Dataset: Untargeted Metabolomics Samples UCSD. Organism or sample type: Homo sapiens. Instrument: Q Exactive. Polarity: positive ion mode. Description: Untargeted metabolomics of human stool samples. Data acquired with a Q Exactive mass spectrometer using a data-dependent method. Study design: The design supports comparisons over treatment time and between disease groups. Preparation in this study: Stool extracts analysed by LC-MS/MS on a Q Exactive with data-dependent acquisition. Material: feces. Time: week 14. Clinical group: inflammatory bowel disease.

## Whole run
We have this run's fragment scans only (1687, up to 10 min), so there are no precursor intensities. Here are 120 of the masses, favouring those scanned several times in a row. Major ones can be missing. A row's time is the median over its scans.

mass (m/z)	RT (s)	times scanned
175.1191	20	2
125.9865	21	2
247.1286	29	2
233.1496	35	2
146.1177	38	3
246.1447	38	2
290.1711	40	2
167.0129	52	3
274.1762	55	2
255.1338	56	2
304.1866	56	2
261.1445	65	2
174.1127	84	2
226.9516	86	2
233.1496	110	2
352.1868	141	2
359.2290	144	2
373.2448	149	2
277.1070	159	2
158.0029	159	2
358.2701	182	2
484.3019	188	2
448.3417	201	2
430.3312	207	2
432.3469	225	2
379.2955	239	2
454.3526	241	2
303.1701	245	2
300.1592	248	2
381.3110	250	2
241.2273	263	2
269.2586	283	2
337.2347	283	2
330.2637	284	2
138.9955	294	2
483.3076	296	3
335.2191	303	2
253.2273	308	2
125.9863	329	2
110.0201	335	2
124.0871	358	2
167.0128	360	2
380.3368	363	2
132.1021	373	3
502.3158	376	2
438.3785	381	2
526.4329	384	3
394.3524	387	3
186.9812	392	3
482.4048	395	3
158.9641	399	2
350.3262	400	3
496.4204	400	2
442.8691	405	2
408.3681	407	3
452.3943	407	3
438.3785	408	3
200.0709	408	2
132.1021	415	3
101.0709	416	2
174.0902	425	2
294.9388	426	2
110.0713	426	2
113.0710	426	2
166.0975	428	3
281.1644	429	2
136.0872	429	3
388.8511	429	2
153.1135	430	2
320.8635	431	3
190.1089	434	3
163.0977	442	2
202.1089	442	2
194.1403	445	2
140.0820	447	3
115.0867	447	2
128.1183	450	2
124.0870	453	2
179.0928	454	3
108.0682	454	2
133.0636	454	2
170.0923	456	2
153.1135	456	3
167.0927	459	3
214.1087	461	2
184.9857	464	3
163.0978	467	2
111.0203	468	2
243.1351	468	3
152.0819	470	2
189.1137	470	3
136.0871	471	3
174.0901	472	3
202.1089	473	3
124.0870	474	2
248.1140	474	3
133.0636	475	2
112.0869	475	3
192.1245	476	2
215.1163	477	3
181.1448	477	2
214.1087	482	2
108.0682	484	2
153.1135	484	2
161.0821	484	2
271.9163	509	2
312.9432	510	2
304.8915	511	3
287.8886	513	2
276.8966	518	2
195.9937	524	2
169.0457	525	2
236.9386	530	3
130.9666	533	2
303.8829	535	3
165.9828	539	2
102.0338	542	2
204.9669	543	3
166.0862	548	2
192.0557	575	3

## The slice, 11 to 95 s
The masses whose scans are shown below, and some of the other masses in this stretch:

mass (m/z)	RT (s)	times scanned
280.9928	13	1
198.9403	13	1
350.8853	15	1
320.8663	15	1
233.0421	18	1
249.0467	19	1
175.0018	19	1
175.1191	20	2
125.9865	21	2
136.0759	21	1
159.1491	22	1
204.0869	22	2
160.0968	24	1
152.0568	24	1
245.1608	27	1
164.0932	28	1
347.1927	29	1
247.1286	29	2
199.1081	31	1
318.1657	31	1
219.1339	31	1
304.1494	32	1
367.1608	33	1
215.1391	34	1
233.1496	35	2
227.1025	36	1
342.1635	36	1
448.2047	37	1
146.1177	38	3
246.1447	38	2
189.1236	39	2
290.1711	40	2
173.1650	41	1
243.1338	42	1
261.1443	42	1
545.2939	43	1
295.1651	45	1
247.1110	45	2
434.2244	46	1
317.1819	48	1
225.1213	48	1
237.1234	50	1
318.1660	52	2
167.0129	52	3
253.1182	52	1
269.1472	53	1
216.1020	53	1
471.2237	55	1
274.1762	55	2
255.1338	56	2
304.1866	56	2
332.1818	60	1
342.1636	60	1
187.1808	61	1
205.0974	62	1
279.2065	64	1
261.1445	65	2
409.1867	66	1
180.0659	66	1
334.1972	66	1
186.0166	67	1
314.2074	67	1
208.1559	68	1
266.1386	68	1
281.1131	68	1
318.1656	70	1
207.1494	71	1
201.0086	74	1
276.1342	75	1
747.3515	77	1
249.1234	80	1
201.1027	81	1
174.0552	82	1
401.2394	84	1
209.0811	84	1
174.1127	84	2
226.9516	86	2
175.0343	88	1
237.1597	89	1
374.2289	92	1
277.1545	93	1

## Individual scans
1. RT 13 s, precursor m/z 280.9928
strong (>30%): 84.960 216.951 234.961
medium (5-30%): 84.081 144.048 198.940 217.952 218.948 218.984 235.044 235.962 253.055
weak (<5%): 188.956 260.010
Likely inorganic or metal-containing ion. Confidence 0.80.

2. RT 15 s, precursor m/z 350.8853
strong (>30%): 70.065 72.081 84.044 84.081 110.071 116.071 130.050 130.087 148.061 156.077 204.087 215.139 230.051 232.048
By mass alone: 148.061 C5H10NO4+, 130.087 C6H12NO2+, 130.050 C5H8NO3+, 116.071 C5H10NO2+, 110.071 C5H8N3+, 84.081 C5H10N+, 84.044 C4H6NO+, 72.081 C4H10N+, 70.065 C4H8N+. Possible markers: 110.071 (histidine immonium), 84.081 (lysine or pipecolate immonium), 84.044 (glutamate or glutamine fragment). No formula scored well. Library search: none.

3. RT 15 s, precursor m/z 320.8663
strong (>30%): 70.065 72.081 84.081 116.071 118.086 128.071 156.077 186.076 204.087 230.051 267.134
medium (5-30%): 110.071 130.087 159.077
By mass alone: 118.086 C5H12NO2+, 116.071 C5H10NO2+, 110.071 C5H8N3+, 84.081 C5H10N+, 72.081 C4H10N+, 70.065 C4H8N+. Possible markers: 110.071 (histidine immonium), 84.081 (lysine or pipecolate immonium), 70.065 (proline immonium). No formula scored well. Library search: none.

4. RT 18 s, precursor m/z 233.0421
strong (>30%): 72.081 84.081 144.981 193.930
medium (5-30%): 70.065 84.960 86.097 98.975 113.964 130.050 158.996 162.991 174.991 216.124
By mass alone: 130.050 C5H8NO3+, 84.081 C5H10N+, 72.081 C4H10N+, 70.065 C4H8N+. Possible markers: 84.081 (lysine or pipecolate immonium), 70.065 (proline immonium). No formula scored well. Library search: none.

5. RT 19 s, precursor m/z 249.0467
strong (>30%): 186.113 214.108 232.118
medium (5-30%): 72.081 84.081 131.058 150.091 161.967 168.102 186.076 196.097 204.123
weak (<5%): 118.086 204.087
No formula scored well. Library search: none.

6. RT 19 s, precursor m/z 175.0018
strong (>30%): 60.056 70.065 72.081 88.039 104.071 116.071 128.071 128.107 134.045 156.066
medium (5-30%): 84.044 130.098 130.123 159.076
No formula scored well. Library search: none.

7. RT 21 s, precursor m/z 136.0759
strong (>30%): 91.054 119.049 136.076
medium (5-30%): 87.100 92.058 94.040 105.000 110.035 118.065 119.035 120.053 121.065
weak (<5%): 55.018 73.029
The ion is C8H10NO+. A better scan would help confirm this. Confidence 0.98.
Assigned peaks: 91.054 C7H7+ (CH3NO lost) | 118.065 C8H8N+ (H2O lost) | 119.049 C8H7O+ (NH3 lost) | 136.076 precursor

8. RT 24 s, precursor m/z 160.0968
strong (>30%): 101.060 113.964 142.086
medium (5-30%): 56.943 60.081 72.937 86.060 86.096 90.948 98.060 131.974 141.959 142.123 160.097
Ion C7H14NO3+, likely [M+H]+ of C7H13NO3; structure open.

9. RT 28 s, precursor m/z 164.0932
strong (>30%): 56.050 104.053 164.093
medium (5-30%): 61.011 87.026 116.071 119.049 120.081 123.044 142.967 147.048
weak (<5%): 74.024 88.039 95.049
By mass alone: 120.081 C8H10N+, 116.071 C5H10NO2+, 95.049 C6H7O+, 88.039 C3H6NO2+, 56.050 C3H6N+. Possible markers: 120.081 (phenylalanine immonium). No formula scored well. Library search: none.

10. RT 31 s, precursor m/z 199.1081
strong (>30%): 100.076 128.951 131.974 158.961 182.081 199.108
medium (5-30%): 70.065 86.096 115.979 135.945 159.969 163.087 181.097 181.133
The ion is C9H15N2O3+. A better scan would help confirm this.

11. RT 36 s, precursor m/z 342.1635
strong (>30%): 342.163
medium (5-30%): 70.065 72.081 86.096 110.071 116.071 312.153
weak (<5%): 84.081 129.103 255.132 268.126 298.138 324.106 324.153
Tentative composition C13H25N3NaO6+. Confidence 0.86.
Assigned peaks: 70.065 C4H8N+ | 72.081 C4H10N+ | 84.081 C5H10N+ | 86.096 C5H12N+ | 110.071 C5H8N3+ | 116.071 C5H10NO2+ | 129.103 C6H13N2O+ | 255.132 C10H20N2NaO4+ (C3H5NO2 lost) | 268.126 C10H19N3NaO4+ (C3H6O2 lost) | 298.138 C11H21N3NaO5+ (C2H4O lost) | 312.153 C12H23N3NaO5+ (CH2O lost) | 324.153 C13H23N3NaO5+ (H2O lost) | 342.163 precursor

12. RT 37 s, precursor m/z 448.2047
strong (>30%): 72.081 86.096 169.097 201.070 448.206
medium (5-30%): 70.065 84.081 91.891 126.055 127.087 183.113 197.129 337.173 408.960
By mass alone: 169.097 C8H13N2O2+, 127.087 C6H11N2O+, 126.055 C6H8NO2+, 86.096 C5H12N+, 84.081 C5H10N+, 72.081 C4H10N+, 70.065 C4H8N+. Possible markers: 86.096 (leucine or isoleucine immonium), 84.081 (lysine or pipecolate immonium), 70.065 (proline immonium). Candidate ion formulas, none certain: C20H31N3NaO7+, score 0.12. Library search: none.

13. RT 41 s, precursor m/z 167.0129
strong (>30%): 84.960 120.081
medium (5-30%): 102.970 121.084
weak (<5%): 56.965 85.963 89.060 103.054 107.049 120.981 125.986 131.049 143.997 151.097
Likely calcium adduct ion: CaC5H7N2O2+. Confidence 0.86.

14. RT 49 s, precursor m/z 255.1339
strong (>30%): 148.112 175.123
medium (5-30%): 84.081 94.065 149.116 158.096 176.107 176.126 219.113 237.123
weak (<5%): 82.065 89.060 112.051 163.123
[M+H]+ of C12H18N2O4; best candidate, uncertain: pyrraline, NC(CCCCn1c(C=O)ccc1CO)C(=O)O. Confidence 0.69. Class: Carboxylic acids and derivatives.
Assigned peaks: 82.065 C5H8N+ | 84.081 C5H10N+ | 94.065 C6H8N+ | 148.112 C10H14N+ | 158.096 C11H12N+ | 175.123 C11H15N2+ (CH4O4 lost) | 176.107 C11H14NO+ (CH5NO3 lost) | 219.113 C12H15N2O2+ (2 H2O lost) | 237.123 C12H17N2O3+ (H2O lost)
Chance of each structure for C12H18N2O4 [M+H]+: 69% pyrraline, NC(CCCCn1c(C=O)ccc1CO)C(=O)O | 4% NC(CCCCc1cc(CO)[nH]c1C=O)C(=O)O | 27% something else

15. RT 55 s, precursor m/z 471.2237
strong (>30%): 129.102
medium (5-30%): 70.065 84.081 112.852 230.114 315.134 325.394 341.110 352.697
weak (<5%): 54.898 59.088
Ion C24H31N4O6+, likely [M+H]+ of C24H30N4O6; structure open. Confidence 0.81. Class: Carboxylic acids and derivatives.
Assigned peaks: 70.065 C4H8N+ | 84.081 C5H10N+ | 129.102 C6H13N2O+ | 230.114 C9H16N3O4+ | 315.134 C17H19N2O4+

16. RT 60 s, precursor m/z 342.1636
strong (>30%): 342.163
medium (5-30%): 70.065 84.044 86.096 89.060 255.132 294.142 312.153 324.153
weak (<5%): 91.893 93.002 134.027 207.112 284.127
Tentative composition C13H25N3NaO6+. Confidence 0.76.
Assigned peaks: 70.065 C4H8N+ | 84.044 C4H6NO+ | 86.096 C5H12N+ | 89.060 C4H9O2+ | 255.132 C10H20N2NaO4+ (C3H5NO2 lost) | 294.142 C12H21N3NaO4+ (CH4O2 lost) | 312.153 C12H23N3NaO5+ (CH2O lost) | 324.153 C13H23N3NaO5+ (H2O lost) | 342.163 precursor

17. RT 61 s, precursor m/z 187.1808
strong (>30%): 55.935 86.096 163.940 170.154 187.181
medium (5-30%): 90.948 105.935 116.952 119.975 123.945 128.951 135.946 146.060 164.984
Ion C10H23N2O+, likely [M+H]+ of C10H22N2O; structure open. Much of the strong signal is not assigned to this ion.

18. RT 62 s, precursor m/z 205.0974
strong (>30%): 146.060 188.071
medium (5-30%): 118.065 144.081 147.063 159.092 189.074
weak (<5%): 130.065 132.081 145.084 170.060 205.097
Tryptophan, C11H12N2O2, [M+H]+, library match (level 2). SMILES NC(Cc1c[nH]c2ccccc12)C(=O)O Alternative with the same formula: O=C(O)CNCc1c[nH]c2ccccc12.
Assigned peaks: 118.065 C8H8N+ (C3H5NO2 lost) | 130.065 C9H8N+ (C2H5NO2 lost) | 132.081 C9H10N+ (C2H3NO2 lost) | 144.081 C10H10N+ (CH3NO2 lost) | 146.060 C9H8NO+ (C2H5NO lost) | 159.092 C10H11N2+ (CH2O2 lost) | 170.060 C11H8NO+ (H2O + NH3 lost) | 188.071 C11H10NO2+ (NH3 lost) | 205.097 precursor

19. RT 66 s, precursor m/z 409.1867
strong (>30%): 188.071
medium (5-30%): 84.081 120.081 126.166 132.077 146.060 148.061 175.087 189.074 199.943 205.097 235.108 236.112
Elutes with scan 18, and the two masses fit one molecule, C11H12N2O2, as [M+H]+ there and [2M+H]+ here. So this ion is probably C22H25N4O4+.
Assigned peaks: 84.081 C5H10N+ | 120.081 C8H10N+ | 132.077 C4H10N3O2+ | 146.060 C9H8NO+ | 148.061 C5H10NO4+ | 175.087 C10H11N2O+ | 188.071 C11H10NO2+ | 205.097 C11H13N2O2+ | 235.108 C12H15N2O3+
Chance of each structure for C22H24N4O4 [M+H]+: 33% NCC(=O)NC(Cc1ccccc1)C(=O)NC(Cc1c[nH]c2ccccc12)C(=O)O | 9% NC(Cc1ccccc1)C(=O)NCC(=O)NC(Cc1c[nH]c2ccccc12)C(=O)O | 58% something else

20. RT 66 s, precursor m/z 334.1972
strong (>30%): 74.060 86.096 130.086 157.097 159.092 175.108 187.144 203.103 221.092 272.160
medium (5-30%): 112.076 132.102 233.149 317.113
[M+H]+ of C14H27N3O6; a weak lead is Thr-Thr-Leu, CC(C)CC(NC(=O)C(NC(=O)C(N)C(C)O)C(C)O)C(=O)O or something close to it. Confidence 0.51.
Assigned peaks: 74.060 C3H8NO+ | 86.096 C5H12N+ | 112.076 C6H10NO+ | 130.086 C6H12NO2+ | 132.102 C6H14NO2+ | 157.097 C7H13N2O2+ | 159.092 C10H11N2+ | 175.108 C7H15N2O3+ | 187.144 C9H19N2O2+ | 203.103 C8H15N2O4+ | 221.092 C11H13N2O3+ | 233.149 C10H21N2O4+ | 272.160 C12H22N3O4+ (C2H6O2 lost)
Chance of each structure for C14H27N3O6 [M+H]+: 19% Thr-Thr-Leu, CC(C)CC(NC(=O)C(NC(=O)C(N)C(C)O)C(C)O)C(=O)O | 7% Thr-Thr-Ile, CCC(C)C(NC(=O)C(NC(=O)C(N)C(C)O)C(C)O)C(=O)O | 74% something else

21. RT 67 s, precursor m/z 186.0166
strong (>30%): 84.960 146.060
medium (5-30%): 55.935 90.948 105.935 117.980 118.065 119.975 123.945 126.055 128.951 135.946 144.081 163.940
Likely inorganic or metal-containing ion. Confidence 0.65.

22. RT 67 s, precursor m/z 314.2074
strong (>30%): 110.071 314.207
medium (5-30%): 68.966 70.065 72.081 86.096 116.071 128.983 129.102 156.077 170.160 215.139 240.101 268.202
Ion C15H28N3O4+, likely [M+H]+ of C15H27N3O4; structure open. Confidence 0.92.
Assigned peaks: 70.065 C4H8N+ | 72.081 C4H10N+ | 86.096 C5H12N+ | 110.071 C5H8N3+ | 116.071 C5H10NO2+ | 129.102 C6H13N2O+ | 156.077 C6H10N3O2+ | 215.139 C10H19N2O3+ (C5H9NO lost) | 268.202 C14H26N3O2+ (CH2O2 lost) | 314.207 precursor
Chance of each structure for C15H27N3O4 [M+H]+: 16% Val-Val-Pro, CC(C)C(N)C(=O)NC(C(=O)N1CCCC1C(=O)O)C(C)C | 84% something else

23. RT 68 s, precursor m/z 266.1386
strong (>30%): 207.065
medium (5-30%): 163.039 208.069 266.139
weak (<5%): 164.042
Ion C14H20NO4+, likely [M]+ of C14H20NO4; structure open. Confidence 0.88.
Assigned peaks: 163.039 C9H7O3+ | 207.065 C11H11O4+ (C3H9N lost) | 266.139 precursor
Chance of each structure for C14H20NO4 [M]+: 32% Caffeoylcholine, C[N+](C)(C)CCOC(=O)C=Cc1ccc(O)c(O)c1 | 68% something else

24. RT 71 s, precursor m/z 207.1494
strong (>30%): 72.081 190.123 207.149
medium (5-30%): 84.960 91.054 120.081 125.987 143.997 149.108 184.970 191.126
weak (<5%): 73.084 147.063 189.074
Ion C12H19N2O+, likely [M+H]+ of C12H18N2O; structure open. Confidence 0.96.
Assigned peaks: 72.081 C4H10N+ | 91.054 C7H7+ | 120.081 C8H10N+ (C4H9NO lost) | 149.108 C9H13N2+ (C3H6O lost) | 190.123 C12H16NO+ (NH3 lost) | 207.149 precursor
Chance of each structure for C12H18N2O [M+H]+: 22% N-(4-aminobutyl)-2-phenylacetamide, NCCCCNC(=O)Cc1ccccc1 (in silico) | 78% something else

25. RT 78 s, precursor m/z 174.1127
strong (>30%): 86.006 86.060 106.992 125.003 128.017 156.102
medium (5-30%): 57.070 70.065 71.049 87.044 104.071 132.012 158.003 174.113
Ion C8H16NO3+, likely [M+H]+ of C8H15NO3; structure open.

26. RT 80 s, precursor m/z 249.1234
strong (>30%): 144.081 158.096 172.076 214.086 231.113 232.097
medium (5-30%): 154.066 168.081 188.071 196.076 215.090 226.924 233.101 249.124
Ion C13H17N2O3+, likely [M+H]+ of C13H16N2O3; structure open. Confidence 0.79.
Assigned peaks: 144.081 C10H10N+ | 154.066 C11H8N+ | 158.096 C11H12N+ (C2H5NO3 lost) | 168.081 C12H10N+ | 172.076 C11H10NO+ (C2H7NO2 lost) | 188.071 C11H10NO2+ (C2H7NO lost) | 196.076 C13H10NO+ (2 H2O + NH3 lost) | 214.086 C13H12NO2+ (H2O + NH3 lost) | 231.113 C13H15N2O2+ (H2O lost) | 232.097 C13H14NO3+ (NH3 lost) | 249.124 precursor
Chance of each structure for C13H16N2O3 [M+H]+: 19% 2-amino-3-[2-(2-hydroxyethyl)-1H-indol-3-yl]propanoic acid, NC(Cc1c(CCO)[nH]c2ccccc12)C(=O)O | 3% NC(CC12OCCC1Nc1ccccc12)C(=O)O | 3% NC(CC12CCOC1Nc1ccccc12)C(=O)O | 75% something else

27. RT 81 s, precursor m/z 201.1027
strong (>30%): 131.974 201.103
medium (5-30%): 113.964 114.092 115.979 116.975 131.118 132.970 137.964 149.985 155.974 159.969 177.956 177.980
No formula scored well. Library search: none.

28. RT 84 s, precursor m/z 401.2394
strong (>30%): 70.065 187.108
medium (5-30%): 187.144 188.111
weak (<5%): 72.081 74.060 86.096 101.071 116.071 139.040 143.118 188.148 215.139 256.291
Ion C18H33N4O6+, likely [M+H]+ of C18H32N4O6; structure open. Confidence 1.00. Class: Polypeptides.
Assigned peaks: 70.065 C4H8N+ | 86.096 C5H12N+ | 101.071 C4H9N2O+ | 187.108 C8H15N2O3+ | 187.144 C9H19N2O2+
Chance of each structure for C18H32N4O6 [M+H]+: 8% CCC(C)C(NC(=O)C(N)C(C)O)C(=O)N1CCCC1C(=O)NC(C)C(=O)O (in silico) | 6% CC(C)CC(NC(=O)C(N)C(C)O)C(=O)N1CCCC1C(=O)NC(C)C(=O)O (in silico) | 86% something else

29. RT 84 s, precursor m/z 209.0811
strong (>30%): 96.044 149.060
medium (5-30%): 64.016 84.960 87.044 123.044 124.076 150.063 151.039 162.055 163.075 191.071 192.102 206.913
The ion is C11H13O4+. Confidence 0.95.
Assigned peaks: 87.044 C4H7O2+ | 123.044 C7H7O2+ (C4H6O2 lost) | 149.060 C9H9O2+ (C2H4O2 lost) | 151.039 C8H7O3+ (C3H6O lost) | 163.075 C10H11O2+ (CH2O2 lost) | 191.071 C11H11O3+ (H2O lost)

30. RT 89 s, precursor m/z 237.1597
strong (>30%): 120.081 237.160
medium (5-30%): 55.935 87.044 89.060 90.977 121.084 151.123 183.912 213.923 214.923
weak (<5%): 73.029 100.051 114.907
The ion is C13H21N2O2+. Confidence 0.96.
Assigned peaks: 73.029 C3H5O2+ | 87.044 C4H7O2+ | 120.081 C8H10N+ | 151.123 C9H15N2+ (C4H6O2 lost) | 237.160 precursor

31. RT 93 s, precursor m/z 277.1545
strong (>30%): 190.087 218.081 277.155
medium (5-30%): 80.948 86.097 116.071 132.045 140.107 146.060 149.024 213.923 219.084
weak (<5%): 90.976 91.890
Tentative composition C15H21N2O3+. Confidence 0.81.
Assigned peaks: 86.097 C5H12N+ | 116.071 C5H10NO2+ | 132.045 C8H6NO+ | 140.107 C8H14NO+ | 146.060 C9H8NO+ | 149.024 C8H5O3+ | 190.087 C11H12NO2+ (C4H9NO lost) | 218.081 C12H12NO3+ (C3H9N lost) | 277.155 precursor
Chance of each structure for C15H21N2O3 [M]+: 13% C[N+](C)(C)CCOC(=O)CC1C(=O)Nc2ccccc21 (in silico) | 87% something else

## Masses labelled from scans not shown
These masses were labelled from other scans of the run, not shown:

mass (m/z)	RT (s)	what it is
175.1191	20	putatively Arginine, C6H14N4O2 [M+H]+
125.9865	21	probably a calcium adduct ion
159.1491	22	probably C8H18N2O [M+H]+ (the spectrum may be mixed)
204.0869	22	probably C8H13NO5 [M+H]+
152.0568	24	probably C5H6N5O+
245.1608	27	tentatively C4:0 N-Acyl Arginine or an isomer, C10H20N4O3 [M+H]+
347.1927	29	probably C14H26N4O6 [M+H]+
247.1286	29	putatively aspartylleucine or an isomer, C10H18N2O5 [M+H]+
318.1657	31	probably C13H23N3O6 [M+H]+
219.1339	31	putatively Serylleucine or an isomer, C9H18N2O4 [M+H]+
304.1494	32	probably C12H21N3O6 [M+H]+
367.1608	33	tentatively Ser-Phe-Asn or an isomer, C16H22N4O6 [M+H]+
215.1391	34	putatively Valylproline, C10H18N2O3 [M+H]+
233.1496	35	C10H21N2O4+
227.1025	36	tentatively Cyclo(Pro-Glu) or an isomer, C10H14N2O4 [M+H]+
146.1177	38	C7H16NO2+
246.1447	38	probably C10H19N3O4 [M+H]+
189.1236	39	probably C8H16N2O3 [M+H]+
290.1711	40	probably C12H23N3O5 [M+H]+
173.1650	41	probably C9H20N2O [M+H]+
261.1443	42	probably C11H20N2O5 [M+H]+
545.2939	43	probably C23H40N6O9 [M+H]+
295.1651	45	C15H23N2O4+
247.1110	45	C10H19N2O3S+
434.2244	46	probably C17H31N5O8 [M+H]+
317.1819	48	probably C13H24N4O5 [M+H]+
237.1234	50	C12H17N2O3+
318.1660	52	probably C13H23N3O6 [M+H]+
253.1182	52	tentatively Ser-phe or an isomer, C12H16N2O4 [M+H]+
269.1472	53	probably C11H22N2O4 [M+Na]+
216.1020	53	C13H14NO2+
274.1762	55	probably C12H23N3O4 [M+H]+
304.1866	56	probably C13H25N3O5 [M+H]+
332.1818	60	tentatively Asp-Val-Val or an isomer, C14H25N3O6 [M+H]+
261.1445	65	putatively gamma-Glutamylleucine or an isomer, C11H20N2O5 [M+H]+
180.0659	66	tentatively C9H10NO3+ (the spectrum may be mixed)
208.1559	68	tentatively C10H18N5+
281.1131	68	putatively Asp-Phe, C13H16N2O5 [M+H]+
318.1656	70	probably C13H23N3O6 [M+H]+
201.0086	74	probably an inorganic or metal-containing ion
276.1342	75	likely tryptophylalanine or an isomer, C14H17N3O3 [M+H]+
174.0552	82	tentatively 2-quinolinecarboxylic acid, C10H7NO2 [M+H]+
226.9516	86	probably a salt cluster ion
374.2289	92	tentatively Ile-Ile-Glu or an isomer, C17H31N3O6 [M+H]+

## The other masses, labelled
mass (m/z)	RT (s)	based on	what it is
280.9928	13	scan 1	probably an inorganic or metal-containing ion
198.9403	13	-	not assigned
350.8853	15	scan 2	not assigned
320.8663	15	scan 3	not assigned
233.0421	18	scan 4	not assigned
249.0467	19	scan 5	not assigned
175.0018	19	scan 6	not assigned
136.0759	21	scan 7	probably C8H10NO+
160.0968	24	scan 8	probably C7H13NO3 [M+H]+
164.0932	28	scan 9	not assigned
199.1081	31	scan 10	probably C9H15N2O3+
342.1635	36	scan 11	tentatively C13H25N3NaO6+
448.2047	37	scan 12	not assigned
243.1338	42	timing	probably [M+H-H2O]+ of the molecule that gives 261.1443 (C11H20N2O5)
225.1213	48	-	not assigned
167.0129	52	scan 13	probably a calcium adduct ion
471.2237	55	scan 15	probably C24H30N4O6 [M+H]+
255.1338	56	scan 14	tentatively pyrraline, C12H18N2O4 [M+H]+
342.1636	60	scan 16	tentatively C13H25N3NaO6+
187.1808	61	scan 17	probably C10H22N2O [M+H]+ (the spectrum may be mixed)
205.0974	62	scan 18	putatively Tryptophan or an isomer, C11H12N2O2 [M+H]+
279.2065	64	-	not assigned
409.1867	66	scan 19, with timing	probably [2M+H]+ of the molecule that gives 205.0974 (putatively Tryptophan or an isomer)
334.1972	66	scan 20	tentatively Thr-Thr-Leu or an isomer, C14H27N3O6 [M+H]+
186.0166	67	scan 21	probably an inorganic or metal-containing ion
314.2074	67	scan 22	probably C15H27N3O4 [M+H]+
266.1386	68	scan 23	probably C14H20NO4 [M]+
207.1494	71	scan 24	probably C12H18N2O [M+H]+
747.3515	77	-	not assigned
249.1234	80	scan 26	probably C13H16N2O3 [M+H]+
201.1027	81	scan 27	not assigned
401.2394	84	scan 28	probably C18H32N4O6 [M+H]+
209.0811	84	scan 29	C11H13O4+
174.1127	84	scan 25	probably C8H15NO3 [M+H]+
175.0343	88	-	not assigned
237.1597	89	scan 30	C13H21N2O2+
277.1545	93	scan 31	tentatively C15H21N2O3+

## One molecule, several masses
- At 42 s, 2 masses probably come from one molecule, C11H20N2O5: 261.1443 [M+H]+ and 243.1338 [M+H-H2O]+.
- At 62 s, 2 masses probably come from one molecule, putatively Tryptophan or an isomer (C11H12N2O2): 205.0974 [M+H]+ and 409.1867 [2M+H]+.